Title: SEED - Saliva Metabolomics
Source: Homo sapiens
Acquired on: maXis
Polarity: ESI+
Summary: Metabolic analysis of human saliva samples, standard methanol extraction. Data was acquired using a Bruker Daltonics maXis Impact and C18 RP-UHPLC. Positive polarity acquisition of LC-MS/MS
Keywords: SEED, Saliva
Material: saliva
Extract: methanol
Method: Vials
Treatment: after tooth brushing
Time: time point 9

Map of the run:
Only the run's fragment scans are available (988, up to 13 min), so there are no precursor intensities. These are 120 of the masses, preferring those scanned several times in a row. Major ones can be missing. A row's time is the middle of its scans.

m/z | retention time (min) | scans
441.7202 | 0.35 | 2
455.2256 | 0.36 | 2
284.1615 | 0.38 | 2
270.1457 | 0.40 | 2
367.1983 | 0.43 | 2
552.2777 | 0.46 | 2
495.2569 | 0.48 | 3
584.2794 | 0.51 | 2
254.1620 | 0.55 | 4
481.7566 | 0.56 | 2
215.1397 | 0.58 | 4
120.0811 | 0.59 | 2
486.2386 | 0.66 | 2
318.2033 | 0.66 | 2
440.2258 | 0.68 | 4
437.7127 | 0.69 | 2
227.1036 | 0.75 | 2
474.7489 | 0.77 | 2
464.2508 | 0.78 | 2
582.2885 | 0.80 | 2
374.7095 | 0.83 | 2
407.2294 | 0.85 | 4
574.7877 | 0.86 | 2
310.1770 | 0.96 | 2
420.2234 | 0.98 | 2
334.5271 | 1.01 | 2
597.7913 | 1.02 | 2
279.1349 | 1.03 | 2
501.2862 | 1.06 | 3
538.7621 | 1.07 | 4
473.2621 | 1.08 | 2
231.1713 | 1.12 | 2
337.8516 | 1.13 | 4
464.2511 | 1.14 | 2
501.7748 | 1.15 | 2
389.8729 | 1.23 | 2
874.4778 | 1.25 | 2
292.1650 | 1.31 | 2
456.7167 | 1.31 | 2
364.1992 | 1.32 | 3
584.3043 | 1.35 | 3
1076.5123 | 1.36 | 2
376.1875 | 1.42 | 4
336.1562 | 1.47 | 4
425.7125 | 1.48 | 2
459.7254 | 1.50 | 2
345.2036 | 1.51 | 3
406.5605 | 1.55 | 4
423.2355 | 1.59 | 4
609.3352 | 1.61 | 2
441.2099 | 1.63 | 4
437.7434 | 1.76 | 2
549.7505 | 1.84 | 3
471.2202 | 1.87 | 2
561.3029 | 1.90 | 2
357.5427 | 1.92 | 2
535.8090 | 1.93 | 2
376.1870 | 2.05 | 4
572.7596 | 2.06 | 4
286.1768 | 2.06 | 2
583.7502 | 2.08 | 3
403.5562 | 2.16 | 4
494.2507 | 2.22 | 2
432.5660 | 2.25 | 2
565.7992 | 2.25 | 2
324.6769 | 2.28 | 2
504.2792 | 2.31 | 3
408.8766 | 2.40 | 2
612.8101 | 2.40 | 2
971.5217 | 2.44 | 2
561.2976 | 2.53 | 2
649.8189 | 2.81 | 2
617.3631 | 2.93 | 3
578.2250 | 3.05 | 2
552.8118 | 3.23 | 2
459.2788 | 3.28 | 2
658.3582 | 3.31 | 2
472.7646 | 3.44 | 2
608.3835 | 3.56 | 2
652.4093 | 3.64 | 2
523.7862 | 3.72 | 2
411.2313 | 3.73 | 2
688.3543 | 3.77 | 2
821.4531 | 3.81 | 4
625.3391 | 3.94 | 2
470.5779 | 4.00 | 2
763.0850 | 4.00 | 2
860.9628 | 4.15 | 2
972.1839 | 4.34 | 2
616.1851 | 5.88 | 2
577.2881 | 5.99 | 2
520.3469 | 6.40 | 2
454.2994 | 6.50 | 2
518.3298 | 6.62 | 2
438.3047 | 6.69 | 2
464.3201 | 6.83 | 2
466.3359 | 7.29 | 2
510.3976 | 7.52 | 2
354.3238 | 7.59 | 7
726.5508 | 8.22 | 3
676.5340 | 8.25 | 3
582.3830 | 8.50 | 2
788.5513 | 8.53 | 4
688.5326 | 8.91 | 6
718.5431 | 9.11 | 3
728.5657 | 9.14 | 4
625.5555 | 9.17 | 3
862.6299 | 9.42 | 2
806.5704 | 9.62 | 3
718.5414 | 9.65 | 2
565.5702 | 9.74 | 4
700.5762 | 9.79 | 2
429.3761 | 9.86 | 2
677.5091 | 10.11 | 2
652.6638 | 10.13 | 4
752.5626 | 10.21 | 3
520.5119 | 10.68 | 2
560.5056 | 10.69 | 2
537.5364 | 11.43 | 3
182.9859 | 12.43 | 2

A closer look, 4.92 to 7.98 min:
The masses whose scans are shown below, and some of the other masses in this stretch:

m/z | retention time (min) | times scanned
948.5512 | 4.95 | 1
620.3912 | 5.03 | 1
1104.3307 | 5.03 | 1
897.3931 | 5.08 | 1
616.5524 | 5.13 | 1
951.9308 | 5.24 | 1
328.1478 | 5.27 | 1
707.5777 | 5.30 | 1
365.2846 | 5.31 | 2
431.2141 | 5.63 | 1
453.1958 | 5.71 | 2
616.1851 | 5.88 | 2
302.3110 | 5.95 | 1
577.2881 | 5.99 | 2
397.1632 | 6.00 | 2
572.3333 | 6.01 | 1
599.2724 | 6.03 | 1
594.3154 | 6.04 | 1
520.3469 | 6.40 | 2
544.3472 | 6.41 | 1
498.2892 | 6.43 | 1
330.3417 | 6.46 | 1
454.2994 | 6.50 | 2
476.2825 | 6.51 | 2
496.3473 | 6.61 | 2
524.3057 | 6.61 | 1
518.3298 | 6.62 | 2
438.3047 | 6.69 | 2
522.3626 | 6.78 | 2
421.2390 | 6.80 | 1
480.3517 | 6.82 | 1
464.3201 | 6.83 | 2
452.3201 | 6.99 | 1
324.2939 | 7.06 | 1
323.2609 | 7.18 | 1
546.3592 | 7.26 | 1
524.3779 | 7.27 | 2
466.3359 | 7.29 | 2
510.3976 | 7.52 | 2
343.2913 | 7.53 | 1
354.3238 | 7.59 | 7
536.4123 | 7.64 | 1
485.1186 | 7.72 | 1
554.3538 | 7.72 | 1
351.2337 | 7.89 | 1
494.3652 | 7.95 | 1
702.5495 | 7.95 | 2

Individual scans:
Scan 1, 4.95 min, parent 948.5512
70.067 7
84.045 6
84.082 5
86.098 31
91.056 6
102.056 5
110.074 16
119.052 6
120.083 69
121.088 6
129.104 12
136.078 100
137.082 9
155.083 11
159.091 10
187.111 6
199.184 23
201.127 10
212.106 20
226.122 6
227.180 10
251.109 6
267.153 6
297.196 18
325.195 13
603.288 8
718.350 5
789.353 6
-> Small ions: 102.056 C4H8NO2+, 86.098 C5H12N+, 84.045 C4H6NO+, 70.067 C4H8N+.

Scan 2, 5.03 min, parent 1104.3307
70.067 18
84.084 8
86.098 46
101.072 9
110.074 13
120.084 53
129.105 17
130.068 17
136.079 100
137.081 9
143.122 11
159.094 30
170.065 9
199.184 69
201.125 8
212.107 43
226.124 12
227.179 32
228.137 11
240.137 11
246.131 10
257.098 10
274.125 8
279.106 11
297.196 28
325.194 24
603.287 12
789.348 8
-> Small ions: 101.072 C4H9N2O+, 86.098 C5H12N+, 70.067 C4H8N+.

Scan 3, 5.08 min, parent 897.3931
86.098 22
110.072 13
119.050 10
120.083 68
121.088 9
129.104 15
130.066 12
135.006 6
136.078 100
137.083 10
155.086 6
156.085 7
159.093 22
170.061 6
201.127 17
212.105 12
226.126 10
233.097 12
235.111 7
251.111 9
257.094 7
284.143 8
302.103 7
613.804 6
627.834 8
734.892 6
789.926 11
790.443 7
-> Small ions: 129.104 C6H13N2O+, 86.098 C5H12N+.

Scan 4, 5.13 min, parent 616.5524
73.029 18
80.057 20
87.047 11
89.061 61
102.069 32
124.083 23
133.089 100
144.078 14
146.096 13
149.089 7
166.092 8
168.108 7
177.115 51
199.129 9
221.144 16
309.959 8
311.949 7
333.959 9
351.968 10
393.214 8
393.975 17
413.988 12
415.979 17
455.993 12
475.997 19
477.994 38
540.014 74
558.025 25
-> Small ions: 89.061 C4H9O2+, 73.029 C3H5O2+.

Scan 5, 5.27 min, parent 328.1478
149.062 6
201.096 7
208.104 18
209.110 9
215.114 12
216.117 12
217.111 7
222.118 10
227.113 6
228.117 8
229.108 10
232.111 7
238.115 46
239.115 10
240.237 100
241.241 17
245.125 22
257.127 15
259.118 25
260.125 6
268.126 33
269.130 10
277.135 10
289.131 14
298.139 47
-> Losses from the precursor: CH2O to 298.139, C2H4O2 to 268.126.

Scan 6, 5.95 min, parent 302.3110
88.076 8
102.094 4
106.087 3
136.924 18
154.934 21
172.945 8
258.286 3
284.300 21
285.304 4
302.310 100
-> Losses from the precursor: H2O to 284.300. Small ions: 88.076 C4H10NO+.

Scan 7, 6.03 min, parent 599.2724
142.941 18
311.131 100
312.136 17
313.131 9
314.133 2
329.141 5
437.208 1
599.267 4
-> Formula candidates: C28H48NaO8S2+ 0.21.

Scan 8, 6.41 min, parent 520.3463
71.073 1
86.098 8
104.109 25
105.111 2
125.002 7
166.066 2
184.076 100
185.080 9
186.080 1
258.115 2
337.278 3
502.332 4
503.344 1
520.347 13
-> Likely formula C26H50NO7P ([M+H]+, ion C26H51NO7P+). Estimated probability 0.98. Likely class: Glycerophospholipids.
Fragment ions:
m/z 86.098 C5H12N+
m/z 104.109 C5H14NO+
m/z 125.002 C2H6O4P+
m/z 184.076 C12H10NO+
m/z 520.347 C26H51NO7P+ precursor

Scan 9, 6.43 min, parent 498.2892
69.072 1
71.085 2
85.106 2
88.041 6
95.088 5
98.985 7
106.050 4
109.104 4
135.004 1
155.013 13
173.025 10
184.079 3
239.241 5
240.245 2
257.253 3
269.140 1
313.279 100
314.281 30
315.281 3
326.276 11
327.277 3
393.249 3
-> Composition C22H45NO9P+; not identified further.

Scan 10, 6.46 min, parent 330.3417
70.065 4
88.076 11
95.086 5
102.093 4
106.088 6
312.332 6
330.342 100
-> Tentative composition C20H44NO2+. Estimated probability 0.78.
Fragment ions:
m/z 70.065 C4H8N+
m/z 88.076 C4H10NO+
m/z 95.086 C7H11+
m/z 102.093 C5H12NO+
m/z 106.088 C4H12NO2+
Chance of each structure for C20H43NO2 [M+H]+:
2-[hexadecyl(2-hydroxyethyl)amino]ethanol, CCCCCCCCCCCCCCCCN(CCO)CCO, p=18%
none of these, p=82%

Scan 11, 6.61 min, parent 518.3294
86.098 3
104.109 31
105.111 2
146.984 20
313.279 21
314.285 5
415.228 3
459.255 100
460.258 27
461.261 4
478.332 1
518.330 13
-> Composition C24H50NNaO7P+; not identified further.

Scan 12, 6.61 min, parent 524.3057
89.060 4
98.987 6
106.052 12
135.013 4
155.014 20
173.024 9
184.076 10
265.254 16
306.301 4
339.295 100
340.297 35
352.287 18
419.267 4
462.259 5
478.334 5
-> A weak lead: LPS 18:1, C24H46NO9P, [M+H]+.

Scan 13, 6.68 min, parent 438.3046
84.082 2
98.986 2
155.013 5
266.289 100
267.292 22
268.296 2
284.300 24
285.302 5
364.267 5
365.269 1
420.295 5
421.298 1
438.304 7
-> Composition C21H45NO6P+; not identified further. Another ion of the same compound would help confirm this.

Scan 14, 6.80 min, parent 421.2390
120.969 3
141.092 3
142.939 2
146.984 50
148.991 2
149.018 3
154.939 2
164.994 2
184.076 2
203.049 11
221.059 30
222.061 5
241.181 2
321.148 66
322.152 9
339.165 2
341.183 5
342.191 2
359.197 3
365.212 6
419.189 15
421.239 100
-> Likely formula C18H39O7P ([M+Na]+, ion C18H39NaO7P+). Estimated probability 0.91. Likely class: Organic phosphoric acids and derivatives. A better scan would help confirm this.
Fragment ions:
m/z 321.148 C12H27NaO6P+
m/z 365.212 C17H34O6P+
Chance of each structure for C18H39O7P [M+Na]+:
Tri(butoxyethyl)phosphate, CCCCOCCOP(=O)(OCCOCCCC)OCCOCCCC, p=16%
none of these, p=84%

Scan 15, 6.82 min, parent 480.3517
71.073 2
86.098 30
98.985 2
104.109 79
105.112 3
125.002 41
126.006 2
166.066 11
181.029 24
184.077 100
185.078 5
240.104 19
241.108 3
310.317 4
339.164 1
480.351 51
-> Likely formula C24H50NO6P ([M+H]+, ion C24H51NO6P+).

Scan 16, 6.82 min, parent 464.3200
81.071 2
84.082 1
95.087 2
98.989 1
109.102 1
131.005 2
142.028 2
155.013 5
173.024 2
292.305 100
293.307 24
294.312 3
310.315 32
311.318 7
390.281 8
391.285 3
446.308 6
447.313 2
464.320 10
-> Composition C23H47NO6P+; not identified further.

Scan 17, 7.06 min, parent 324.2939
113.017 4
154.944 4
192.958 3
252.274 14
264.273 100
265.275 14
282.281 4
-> Composition C20H38NO2+; not identified further. A better scan would help confirm this. Some main peaks are unassigned, so the spectrum may be mixed.

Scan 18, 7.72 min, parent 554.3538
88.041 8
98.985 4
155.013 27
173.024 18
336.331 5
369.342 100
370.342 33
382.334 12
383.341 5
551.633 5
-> Composition C26H53NO9P+; not identified further.

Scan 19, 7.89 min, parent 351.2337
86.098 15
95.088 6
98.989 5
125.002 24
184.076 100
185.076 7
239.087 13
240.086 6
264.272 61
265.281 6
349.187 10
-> Small ions: 95.088 C7H11+, 86.098 C5H12N+.

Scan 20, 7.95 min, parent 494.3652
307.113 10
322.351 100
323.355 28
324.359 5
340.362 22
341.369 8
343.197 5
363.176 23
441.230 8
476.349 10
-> Likely the lipid LPE O-20:1 (C25H52NO6P, [M+H]+). A better scan would help confirm this. Estimated probability 0.86.
Fragment ions:
m/z 322.351 C22H44N+
m/z 340.362 C22H46NO+
m/z 476.349 C25H51NO5P+ (loss of H2O)

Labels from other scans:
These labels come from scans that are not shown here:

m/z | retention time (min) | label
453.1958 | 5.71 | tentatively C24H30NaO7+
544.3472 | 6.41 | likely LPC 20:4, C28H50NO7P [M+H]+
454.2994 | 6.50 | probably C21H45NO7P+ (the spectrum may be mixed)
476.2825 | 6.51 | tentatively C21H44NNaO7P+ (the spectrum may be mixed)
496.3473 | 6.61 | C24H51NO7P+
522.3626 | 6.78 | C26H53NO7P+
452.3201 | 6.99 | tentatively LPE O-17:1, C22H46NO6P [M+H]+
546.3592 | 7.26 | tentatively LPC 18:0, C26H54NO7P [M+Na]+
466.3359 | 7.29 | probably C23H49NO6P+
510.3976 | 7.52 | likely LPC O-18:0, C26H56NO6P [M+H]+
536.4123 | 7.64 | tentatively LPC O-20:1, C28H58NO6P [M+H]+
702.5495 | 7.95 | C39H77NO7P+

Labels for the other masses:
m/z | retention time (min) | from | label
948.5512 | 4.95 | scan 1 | unknown
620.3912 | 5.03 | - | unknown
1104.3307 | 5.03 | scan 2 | unknown
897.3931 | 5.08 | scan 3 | unknown
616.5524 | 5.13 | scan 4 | unknown
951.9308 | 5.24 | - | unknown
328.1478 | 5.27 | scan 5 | unknown
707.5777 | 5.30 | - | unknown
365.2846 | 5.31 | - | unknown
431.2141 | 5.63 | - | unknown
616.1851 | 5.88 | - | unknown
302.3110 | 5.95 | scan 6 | unknown
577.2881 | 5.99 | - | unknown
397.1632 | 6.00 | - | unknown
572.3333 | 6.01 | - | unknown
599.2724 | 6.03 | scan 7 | unknown
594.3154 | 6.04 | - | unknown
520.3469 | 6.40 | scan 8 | probably C26H50NO7P [M+H]+
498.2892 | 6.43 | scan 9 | probably C22H45NO9P+
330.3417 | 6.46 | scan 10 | tentatively C20H44NO2+
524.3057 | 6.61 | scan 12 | tentatively LPS 18:1, C24H46NO9P [M+H]+
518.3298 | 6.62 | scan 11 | probably C24H50NNaO7P+
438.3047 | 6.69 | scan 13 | probably C21H45NO6P+
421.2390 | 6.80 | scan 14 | probably C18H39O7P [M+Na]+
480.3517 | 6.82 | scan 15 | probably C24H50NO6P [M+H]+
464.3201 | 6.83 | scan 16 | probably C23H47NO6P+
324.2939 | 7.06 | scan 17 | probably C20H38NO2+ (the spectrum may be mixed)
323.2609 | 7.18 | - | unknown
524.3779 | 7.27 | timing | probably [M+H]+ of the molecule that gives 546.3592 (tentatively LPC 18:0)
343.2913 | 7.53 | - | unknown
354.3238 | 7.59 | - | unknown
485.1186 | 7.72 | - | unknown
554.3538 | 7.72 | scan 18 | probably C26H53NO9P+
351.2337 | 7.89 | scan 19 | unknown
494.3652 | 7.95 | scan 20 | likely LPE O-20:1, C25H52NO6P [M+H]+

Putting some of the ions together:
- At 7.26 min, 2 masses probably come from one molecule, tentatively LPC 18:0 (C26H54NO7P): 546.3592 [M+Na]+ and 524.3779 [M+H]+.